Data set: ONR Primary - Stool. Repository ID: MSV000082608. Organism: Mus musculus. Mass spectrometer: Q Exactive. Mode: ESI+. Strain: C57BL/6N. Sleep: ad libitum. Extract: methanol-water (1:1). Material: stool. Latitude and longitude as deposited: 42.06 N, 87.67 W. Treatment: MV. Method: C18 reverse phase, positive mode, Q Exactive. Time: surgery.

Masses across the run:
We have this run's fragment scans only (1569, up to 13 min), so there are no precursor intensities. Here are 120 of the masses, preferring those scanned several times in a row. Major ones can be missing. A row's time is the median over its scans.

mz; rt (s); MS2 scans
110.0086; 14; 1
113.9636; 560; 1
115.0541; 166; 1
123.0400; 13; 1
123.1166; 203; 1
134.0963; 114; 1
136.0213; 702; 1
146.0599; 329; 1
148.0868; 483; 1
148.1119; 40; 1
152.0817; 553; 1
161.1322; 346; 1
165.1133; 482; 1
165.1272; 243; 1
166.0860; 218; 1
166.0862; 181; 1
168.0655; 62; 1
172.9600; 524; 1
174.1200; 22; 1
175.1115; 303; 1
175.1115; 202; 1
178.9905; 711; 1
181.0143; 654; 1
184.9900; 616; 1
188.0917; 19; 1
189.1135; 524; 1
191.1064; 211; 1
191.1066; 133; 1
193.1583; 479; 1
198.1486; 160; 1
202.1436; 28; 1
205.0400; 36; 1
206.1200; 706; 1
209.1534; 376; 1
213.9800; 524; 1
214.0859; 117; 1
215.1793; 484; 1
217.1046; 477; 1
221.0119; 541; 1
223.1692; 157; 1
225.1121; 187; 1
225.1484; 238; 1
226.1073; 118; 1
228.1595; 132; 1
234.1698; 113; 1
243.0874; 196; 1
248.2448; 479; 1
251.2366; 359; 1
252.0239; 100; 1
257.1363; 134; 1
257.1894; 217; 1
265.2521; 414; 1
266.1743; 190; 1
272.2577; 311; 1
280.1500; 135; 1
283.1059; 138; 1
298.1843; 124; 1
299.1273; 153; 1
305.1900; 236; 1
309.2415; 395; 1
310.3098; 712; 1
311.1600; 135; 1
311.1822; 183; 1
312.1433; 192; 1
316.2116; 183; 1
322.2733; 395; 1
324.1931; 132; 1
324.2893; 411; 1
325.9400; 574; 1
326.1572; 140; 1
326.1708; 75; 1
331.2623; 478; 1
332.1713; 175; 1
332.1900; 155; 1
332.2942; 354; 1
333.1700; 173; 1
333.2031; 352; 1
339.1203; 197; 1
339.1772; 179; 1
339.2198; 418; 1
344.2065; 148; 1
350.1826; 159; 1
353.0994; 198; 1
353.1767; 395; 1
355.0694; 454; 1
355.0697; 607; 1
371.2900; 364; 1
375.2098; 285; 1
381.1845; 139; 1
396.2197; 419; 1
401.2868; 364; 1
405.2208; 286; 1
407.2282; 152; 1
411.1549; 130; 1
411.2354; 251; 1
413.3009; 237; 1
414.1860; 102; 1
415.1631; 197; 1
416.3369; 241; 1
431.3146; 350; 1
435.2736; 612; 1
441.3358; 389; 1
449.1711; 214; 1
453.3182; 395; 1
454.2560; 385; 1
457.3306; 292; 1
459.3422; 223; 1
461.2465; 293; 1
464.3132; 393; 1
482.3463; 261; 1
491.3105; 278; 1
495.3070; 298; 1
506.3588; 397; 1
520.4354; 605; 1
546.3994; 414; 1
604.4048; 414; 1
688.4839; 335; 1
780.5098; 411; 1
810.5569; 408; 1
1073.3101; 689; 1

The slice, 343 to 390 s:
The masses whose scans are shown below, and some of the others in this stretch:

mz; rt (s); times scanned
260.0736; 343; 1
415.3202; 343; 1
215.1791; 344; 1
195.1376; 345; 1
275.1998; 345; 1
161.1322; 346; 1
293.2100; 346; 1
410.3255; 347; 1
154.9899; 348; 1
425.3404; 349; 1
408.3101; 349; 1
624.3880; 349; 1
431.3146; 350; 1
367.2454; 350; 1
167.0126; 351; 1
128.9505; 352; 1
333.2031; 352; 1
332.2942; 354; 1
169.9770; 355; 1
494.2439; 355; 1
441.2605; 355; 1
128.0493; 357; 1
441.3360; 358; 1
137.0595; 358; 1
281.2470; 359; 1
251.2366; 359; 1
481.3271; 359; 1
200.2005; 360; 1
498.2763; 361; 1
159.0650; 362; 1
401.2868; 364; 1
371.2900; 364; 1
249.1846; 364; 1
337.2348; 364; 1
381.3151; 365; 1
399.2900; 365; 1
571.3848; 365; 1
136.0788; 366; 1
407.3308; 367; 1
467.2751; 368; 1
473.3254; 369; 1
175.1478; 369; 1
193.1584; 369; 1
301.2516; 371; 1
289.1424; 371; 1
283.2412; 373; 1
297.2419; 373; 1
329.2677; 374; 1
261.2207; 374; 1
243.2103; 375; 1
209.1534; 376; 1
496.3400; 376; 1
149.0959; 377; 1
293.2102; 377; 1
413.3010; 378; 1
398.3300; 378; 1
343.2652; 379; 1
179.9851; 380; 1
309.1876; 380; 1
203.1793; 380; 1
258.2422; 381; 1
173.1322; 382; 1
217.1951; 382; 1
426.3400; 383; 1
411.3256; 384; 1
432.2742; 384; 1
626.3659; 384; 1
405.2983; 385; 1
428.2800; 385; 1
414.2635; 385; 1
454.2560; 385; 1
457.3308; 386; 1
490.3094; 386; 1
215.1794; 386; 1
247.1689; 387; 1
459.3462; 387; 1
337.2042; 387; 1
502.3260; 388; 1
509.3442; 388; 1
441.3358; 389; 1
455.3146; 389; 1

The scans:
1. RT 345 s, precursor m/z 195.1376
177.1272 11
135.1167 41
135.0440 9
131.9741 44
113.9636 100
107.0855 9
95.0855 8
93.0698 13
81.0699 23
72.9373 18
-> C12H19O2+; most likely C12H18O2 as [M+H]+. No structure assigned. Much of the strong signal is not assigned to this ion.

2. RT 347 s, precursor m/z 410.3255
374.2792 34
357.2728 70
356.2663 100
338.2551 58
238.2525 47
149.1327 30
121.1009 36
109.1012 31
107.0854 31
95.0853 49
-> Ion formula C24H44NO4+; adduct and structure open. Confidence 1.00.
Annotated peaks:
238.2525 = C16H32N+ (loss of C8H12O4)
149.1327 = C11H17+
121.1009 = C9H13+
109.1012 = C8H13+
107.0854 = C8H11+
95.0853 = C7H11+

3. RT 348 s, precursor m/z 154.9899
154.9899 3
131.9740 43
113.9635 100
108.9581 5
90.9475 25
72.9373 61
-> Reads as inorganic or metal-containing ion. Confidence 0.80.

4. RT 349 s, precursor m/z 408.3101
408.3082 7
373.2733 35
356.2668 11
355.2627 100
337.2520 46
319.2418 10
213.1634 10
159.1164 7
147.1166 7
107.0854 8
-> [M+NH4]+ of C24H38O4; a weak lead is 7alpha-hydroxy-3-oxo-5beta-cholan-24-oate, CC(CCC(=O)O)C1CCC2C3C(O)CC4CC(=O)CCC4(C)C3CCC12C or something close to it. Confidence 0.68. Likely class: Steroids and steroid derivatives.
Annotated peaks:
408.3082 = precursor
373.2733 = C24H37O3+ (loss of H2O + NH3)
355.2627 = C24H35O2+ (loss of 2 H2O + NH3)
337.2520 = C24H33O+
319.2418 = C24H31+
213.1634 = C16H21+
159.1164 = C12H15+
147.1166 = C11H15+
107.0854 = C8H11+

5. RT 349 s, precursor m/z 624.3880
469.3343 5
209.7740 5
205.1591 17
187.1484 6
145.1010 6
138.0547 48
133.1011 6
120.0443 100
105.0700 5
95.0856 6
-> C37H54NO7+; most likely C37H53NO7 as [M+H]+. No structure assigned. Confidence 0.87.
Annotated peaks:
205.1591 = C14H21O+
187.1484 = C14H19+
145.1010 = C11H13+
138.0547 = C7H8NO2+
133.1011 = C10H13+
120.0443 = C7H6NO+
105.0700 = C8H9+
95.0856 = C7H11+

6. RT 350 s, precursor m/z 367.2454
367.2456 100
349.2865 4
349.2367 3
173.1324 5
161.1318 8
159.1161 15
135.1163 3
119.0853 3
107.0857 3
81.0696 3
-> Best ion formula, uncertain: C21H35O5+. Confidence 0.67.
Annotated peaks:
367.2456 = precursor
349.2367 = C21H33O4+ (loss of H2O)
173.1324 = C13H17+ (loss of C8H18O5)
161.1318 = C12H17+
159.1161 = C12H15+
135.1163 = C10H15+
119.0853 = C9H11+
107.0857 = C8H11+
81.0696 = C6H9+

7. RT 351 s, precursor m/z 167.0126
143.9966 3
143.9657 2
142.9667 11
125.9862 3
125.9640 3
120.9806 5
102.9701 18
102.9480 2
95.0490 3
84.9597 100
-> Reads as inorganic or metal-containing ion. Confidence 0.80.

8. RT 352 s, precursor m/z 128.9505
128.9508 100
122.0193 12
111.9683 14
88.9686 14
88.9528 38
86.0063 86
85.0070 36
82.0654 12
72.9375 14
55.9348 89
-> Reads as inorganic or metal-containing ion. Confidence 0.80.

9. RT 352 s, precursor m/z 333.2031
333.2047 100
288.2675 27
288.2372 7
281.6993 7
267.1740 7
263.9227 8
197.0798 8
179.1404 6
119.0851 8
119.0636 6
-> Best ion formula, uncertain: C18H30NaO4+. A better scan would help confirm this.

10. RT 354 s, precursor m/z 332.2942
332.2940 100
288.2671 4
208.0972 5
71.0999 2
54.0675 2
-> Best ion formula, uncertain: C22H38NO+.

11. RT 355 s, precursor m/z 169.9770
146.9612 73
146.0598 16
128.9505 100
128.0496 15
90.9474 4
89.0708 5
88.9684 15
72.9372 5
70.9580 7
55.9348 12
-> Reads as inorganic or metal-containing ion. Confidence 0.80.

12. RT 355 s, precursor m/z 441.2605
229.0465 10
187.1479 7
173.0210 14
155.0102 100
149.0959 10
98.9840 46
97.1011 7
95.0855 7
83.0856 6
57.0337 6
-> Tentatively the lipid LPG O-14:1 (C20H41O8P, [M+H]+). Confidence 0.62.
Annotated peaks:
229.0465 = C6H14O7P+
187.1479 = C14H19+
173.0210 = C3H10O6P+
155.0102 = C3H8O5P+
149.0959 = C10H13O+
98.9840 = H4O4P+
97.1011 = C7H13+
95.0855 = C7H11+
83.0856 = C6H11+
57.0337 = C3H5O+

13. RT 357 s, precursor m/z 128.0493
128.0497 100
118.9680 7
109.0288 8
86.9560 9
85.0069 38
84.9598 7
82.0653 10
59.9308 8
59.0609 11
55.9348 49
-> Ion formula C9H6N+; adduct and structure open. Another ion of the same compound would help confirm this.

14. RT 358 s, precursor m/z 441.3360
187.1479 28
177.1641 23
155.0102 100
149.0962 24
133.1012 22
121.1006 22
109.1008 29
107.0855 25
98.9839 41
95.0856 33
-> C29H45O3+; most likely C29H44O3 as [M+H]+. No structure assigned. A better scan would help confirm this. Confidence 0.77.
Annotated peaks:
187.1479 = C14H19+
177.1641 = C13H21+
149.0962 = C10H13O+
133.1012 = C10H13+
121.1006 = C9H13+
109.1008 = C8H13+
107.0855 = C8H11+
95.0856 = C7H11+

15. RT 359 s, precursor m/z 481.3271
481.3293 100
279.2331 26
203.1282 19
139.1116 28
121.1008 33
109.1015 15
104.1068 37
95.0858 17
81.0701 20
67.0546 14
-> Best ion formula, uncertain: C29H46NaO4+. Another ion of the same compound would help confirm this. Confidence 0.65.
Annotated peaks:
481.3293 = precursor
203.1282 = C10H19O4+
139.1116 = C9H15O+
121.1008 = C9H13+
109.1015 = C8H13+
95.0858 = C7H11+
81.0701 = C6H9+
67.0546 = C5H7+

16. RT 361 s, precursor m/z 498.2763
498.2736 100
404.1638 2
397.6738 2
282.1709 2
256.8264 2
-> Ion formula C26H41N3NaO3S+; adduct and structure open. Another ion of the same compound would help confirm this.

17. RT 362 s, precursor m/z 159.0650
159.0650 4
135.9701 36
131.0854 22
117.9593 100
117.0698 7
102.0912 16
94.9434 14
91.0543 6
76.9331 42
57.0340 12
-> Reads as inorganic or metal-containing ion. A better scan would help confirm this. Confidence 0.78.

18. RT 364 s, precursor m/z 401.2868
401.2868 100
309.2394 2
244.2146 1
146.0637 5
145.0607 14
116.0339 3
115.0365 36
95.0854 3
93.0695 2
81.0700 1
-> C20H42NaO6+; most likely C20H42O6 as [M+Na]+. No structure assigned. A better scan would help confirm this. Confidence 0.80.
Annotated peaks:
401.2868 = precursor
309.2394 = C17H34NaO3+ (loss of C3H8O3)
115.0365 = C3H8NaO3+
95.0854 = C7H11+
93.0695 = C7H9+
81.0700 = C6H9+

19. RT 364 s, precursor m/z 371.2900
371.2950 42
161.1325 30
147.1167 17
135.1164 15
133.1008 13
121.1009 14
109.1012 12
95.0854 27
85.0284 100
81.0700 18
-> Ranked ion formulas (unconfirmed): C20H39N2O4+, score 0.82. If right, neutral C20H38N2O4, [M+H]+. Under C20H39N2O4+: assigned product ions: 161.1325 C12H17+, 147.1167 C11H15+, 135.1164 C10H15+, 133.1008 C10H13+, 121.1009 C9H13+, 109.1012 C8H13+, 95.0854 C7H11+, 85.0284 C4H5O2+, 81.0700 C6H9+. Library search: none.

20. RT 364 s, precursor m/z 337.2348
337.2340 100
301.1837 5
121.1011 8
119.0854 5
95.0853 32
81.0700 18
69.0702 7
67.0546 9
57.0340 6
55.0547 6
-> By mass alone: 121.1011 C9H13+, 119.0854 C9H11+, 95.0853 C7H11+, 81.0700 C6H9+, 69.0702 C5H9+, 67.0546 C5H7+, 57.0340 C3H5O+, 55.0547 C4H7+. Formula: undetermined. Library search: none.

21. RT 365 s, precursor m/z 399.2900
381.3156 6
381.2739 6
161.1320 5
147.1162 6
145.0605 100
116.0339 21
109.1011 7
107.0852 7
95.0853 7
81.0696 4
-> By mass alone: 161.1320 C12H17+, 147.1162 C11H15+, 145.0605 C5H9N2O3+, 116.0339 C4H6NO3+, 109.1011 C8H13+, 107.0852 C8H11+, 95.0853 C7H11+. Formula: undetermined. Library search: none.

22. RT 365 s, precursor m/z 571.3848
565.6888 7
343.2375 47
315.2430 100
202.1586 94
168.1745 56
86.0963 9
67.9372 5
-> By mass alone: 168.1745 C11H22N+, 86.0963 C5H12N+. Ranked ion formulas (unconfirmed): C32H51N4O5+, score 0.17. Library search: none.

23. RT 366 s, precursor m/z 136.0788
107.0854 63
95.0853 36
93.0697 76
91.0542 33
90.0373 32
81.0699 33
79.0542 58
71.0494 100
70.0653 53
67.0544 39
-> C5H14NOS+; most likely C5H13NOS as [M+H]+. No structure assigned.

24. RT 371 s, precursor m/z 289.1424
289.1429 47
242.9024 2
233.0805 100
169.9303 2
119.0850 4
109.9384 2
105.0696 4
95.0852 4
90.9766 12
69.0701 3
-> Best ion formula, uncertain: C17H21O4+. A better scan would help confirm this. Confidence 0.81.
Annotated peaks:
289.1429 = precursor
233.0805 = C13H13O4+ (loss of C4H8)

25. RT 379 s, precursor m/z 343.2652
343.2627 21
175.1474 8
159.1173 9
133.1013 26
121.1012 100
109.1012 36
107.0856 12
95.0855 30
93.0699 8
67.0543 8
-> Ranked ion formulas (unconfirmed): C20H39O2S+, score 0.67. If right, neutral C20H38O2S, [M+H]+. Under C20H39O2S+: fragment formulas: 175.1474 C13H19+, 159.1173 C12H15+, 133.1013 C10H13+, 121.1012 C9H13+, 109.1012 C8H13+, 107.0856 C8H11+, 95.0855 C7H11+, 93.0699 C7H9+, 67.0543 C5H7+. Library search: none.

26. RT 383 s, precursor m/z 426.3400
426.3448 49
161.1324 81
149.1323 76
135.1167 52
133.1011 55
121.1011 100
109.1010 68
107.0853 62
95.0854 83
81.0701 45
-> Ranked ion formulas (unconfirmed): C25H48NO2S+, score 0.82. If right, neutral C25H47NO2S, [M+H]+. Under C25H48NO2S+: assigned product ions: 161.1324 C12H17+, 149.1323 C11H17+, 135.1167 C10H15+, 133.1011 C10H13+, 121.1011 C9H13+, 109.1010 C8H13+, 107.0853 C8H11+, 95.0854 C7H11+, 81.0701 C6H9+. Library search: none.

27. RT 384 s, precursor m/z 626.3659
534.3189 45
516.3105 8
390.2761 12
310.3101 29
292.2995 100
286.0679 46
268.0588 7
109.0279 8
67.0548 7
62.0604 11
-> Best ion formula, uncertain: C29H57NO11P+. Confidence 0.57.
Annotated peaks:
534.3189 = C26H49NO8P+ (loss of C3H8O3)
390.2761 = C20H41NO4P+
310.3101 = C20H40NO+
292.2995 = C20H38N+
286.0679 = C8H17NO8P+
268.0588 = C8H15NO7P+
109.0279 = C6H5O2+
67.0548 = C5H7+
62.0604 = C2H8NO+

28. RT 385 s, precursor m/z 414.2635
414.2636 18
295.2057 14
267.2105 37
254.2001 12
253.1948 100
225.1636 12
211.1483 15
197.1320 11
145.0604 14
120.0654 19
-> Best ion formula, uncertain: C25H36NO4+. Confidence 0.80.
Annotated peaks:
414.2636 = precursor
295.2057 = C21H27O+ (loss of C4H9NO3)
267.2105 = C20H27+ (loss of C5H9NO4)
253.1948 = C19H25+ (loss of C6H11NO4)
225.1636 = C17H21+ (loss of C8H15NO4)
211.1483 = C16H19+
197.1320 = C15H17+
120.0654 = C4H10NO3+

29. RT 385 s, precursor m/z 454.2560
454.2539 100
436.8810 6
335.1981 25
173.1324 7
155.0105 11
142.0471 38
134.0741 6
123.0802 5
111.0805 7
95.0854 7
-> Best ion formula, uncertain: C25H37NNaO5+. Confidence 0.55.
Annotated peaks:
454.2539 = precursor
335.1981 = C21H28NaO2+ (loss of C4H9NO3)
173.1324 = C13H17+
142.0471 = C4H9NNaO3+
123.0802 = C8H11O+
111.0805 = C7H11O+
95.0854 = C7H11+

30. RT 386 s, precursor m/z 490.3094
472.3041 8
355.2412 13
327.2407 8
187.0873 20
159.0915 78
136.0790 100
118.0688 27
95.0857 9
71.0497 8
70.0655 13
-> By mass alone: 159.0915 C10H11N2+, 95.0857 C7H11+, 71.0497 C4H7O+, 70.0655 C4H8N+. Possible markers: 159.0915 (tryptophan immonium). Formula: undetermined. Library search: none.

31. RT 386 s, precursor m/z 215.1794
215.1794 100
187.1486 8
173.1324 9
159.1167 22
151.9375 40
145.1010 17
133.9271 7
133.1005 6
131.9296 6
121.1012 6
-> Ion formula C16H23+; adduct and structure open. Confidence 1.00.
Annotated peaks:
215.1794 = precursor
187.1486 = C14H19+ (loss of C2H4)
173.1324 = C13H17+ (loss of C3H6)
159.1167 = C12H15+ (loss of C4H8)
145.1010 = C11H13+ (loss of C5H10)
133.1005 = C10H13+ (loss of C6H10)
121.1012 = C9H13+ (loss of C7H10)

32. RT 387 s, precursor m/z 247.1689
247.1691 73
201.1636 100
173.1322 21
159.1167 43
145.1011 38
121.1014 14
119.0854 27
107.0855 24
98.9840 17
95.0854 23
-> C16H23O2+; most likely C16H22O2 as [M+H]+. No structure assigned. Confidence 0.76.
Annotated peaks:
247.1691 = precursor
201.1636 = C15H21+ (loss of CH2O2)
173.1322 = C13H17+ (loss of C3H6O2)
159.1167 = C12H15+ (loss of C4H8O2)
145.1011 = C11H13+ (loss of C5H10O2)
121.1014 = C9H13+ (loss of C7H10O2)
119.0854 = C9H11+ (loss of C7H12O2)
107.0855 = C8H11+ (loss of C8H12O2)
95.0854 = C7H11+ (loss of C9H12O2)

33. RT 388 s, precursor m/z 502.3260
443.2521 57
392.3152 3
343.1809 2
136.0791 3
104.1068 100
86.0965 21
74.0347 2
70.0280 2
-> C24H50NNaO6P+; most likely C24H50NO6P as [M+Na]+. No structure assigned. Confidence 0.99. Likely class: Glycerophospholipids.
Annotated peaks:
443.2521 = C21H41NaO6P+ (loss of C3H9N)
104.1068 = C5H14NO+
86.0965 = C5H12N+

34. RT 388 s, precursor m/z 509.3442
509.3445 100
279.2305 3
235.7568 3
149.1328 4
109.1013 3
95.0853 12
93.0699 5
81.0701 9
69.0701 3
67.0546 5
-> By mass alone: 149.1328 C11H17+, 109.1013 C8H13+, 95.0853 C7H11+, 93.0699 C7H9+, 81.0701 C6H9+, 69.0701 C5H9+, 67.0546 C5H7+. Ranked ion formulas (unconfirmed): C29H49O7+, score 0.24. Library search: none.

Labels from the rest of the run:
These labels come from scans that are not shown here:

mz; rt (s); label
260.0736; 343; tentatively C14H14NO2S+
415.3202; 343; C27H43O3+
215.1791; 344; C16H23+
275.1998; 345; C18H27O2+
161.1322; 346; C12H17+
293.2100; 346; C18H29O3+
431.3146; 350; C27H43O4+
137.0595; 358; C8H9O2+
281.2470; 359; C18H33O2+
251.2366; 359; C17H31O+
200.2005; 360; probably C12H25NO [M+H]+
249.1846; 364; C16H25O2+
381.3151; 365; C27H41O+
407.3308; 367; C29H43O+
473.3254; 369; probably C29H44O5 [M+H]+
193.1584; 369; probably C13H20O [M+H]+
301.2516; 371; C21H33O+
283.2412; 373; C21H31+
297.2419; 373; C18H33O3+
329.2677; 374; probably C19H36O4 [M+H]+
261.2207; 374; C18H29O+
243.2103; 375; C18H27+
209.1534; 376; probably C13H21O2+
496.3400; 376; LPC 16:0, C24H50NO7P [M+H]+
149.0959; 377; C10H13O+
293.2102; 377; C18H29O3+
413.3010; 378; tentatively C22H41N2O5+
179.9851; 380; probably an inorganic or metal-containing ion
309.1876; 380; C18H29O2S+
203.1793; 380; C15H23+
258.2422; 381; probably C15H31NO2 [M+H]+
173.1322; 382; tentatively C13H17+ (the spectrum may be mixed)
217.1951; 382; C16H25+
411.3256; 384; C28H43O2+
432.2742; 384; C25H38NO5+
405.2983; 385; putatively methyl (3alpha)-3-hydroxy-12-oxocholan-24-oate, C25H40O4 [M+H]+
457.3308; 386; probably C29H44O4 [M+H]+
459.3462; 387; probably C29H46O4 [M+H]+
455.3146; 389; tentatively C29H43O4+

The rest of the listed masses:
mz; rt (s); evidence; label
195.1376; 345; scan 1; probably C12H18O2 [M+H]+ (the spectrum may be mixed)
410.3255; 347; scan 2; C24H44NO4+
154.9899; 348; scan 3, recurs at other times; probably an inorganic or metal-containing ion (perhaps background, or a peak's tail)
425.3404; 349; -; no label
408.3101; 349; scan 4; tentatively 7alpha-hydroxy-3-oxo-5beta-cholan-24-oate or an isomer, C24H38O4 [M+NH4]+
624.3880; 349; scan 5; probably C37H53NO7 [M+H]+
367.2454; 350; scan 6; tentatively C21H35O5+
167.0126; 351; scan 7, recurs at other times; probably an inorganic or metal-containing ion (perhaps background, or a peak's tail)
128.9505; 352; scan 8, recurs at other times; probably an inorganic or metal-containing ion (perhaps background, or a peak's tail)
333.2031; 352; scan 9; tentatively C18H30NaO4+
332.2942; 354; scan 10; tentatively C22H38NO+
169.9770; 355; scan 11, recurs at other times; probably an inorganic or metal-containing ion (perhaps background, or a peak's tail)
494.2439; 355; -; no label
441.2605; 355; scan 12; tentatively LPG O-14:1, C20H41O8P [M+H]+
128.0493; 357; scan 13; probably C9H6N+
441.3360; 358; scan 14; probably C29H44O3 [M+H]+
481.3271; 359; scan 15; tentatively C29H46NaO4+
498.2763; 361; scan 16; probably C26H41N3NaO3S+
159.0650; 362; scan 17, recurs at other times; probably an inorganic or metal-containing ion (perhaps background, or a peak's tail)
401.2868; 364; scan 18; probably C20H42O6 [M+Na]+
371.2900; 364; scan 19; no label
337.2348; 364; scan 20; no label
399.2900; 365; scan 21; no label
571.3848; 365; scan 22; no label
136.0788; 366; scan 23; probably C5H13NOS [M+H]+
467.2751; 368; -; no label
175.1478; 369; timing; probably [M+H-H2O]+ of the molecule that gives 193.1584 (C13H20O)
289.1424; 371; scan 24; tentatively C17H21O4+
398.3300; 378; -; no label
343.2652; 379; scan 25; no label
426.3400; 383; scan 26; no label
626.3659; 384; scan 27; tentatively C29H57NO11P+
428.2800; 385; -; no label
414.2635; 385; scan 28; tentatively C25H36NO4+
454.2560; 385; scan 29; tentatively C25H37NNaO5+
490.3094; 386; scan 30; no label
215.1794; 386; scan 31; C16H23+
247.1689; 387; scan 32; probably C16H22O2 [M+H]+
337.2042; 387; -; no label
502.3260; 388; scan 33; probably C24H50NO6P [M+Na]+
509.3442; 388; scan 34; no label
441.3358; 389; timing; probably [M+H-H2O]+ of the molecule that gives 459.3462 (C29H46O4)

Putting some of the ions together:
- At 369 s, 2 masses probably come from one molecule, C13H20O: 193.1584 [M+H]+ and 175.1478 [M+H-H2O]+.
- At 387 s, 2 masses probably come from one molecule, C29H46O4: 459.3462 [M+H]+ and 441.3358 [M+H-H2O]+.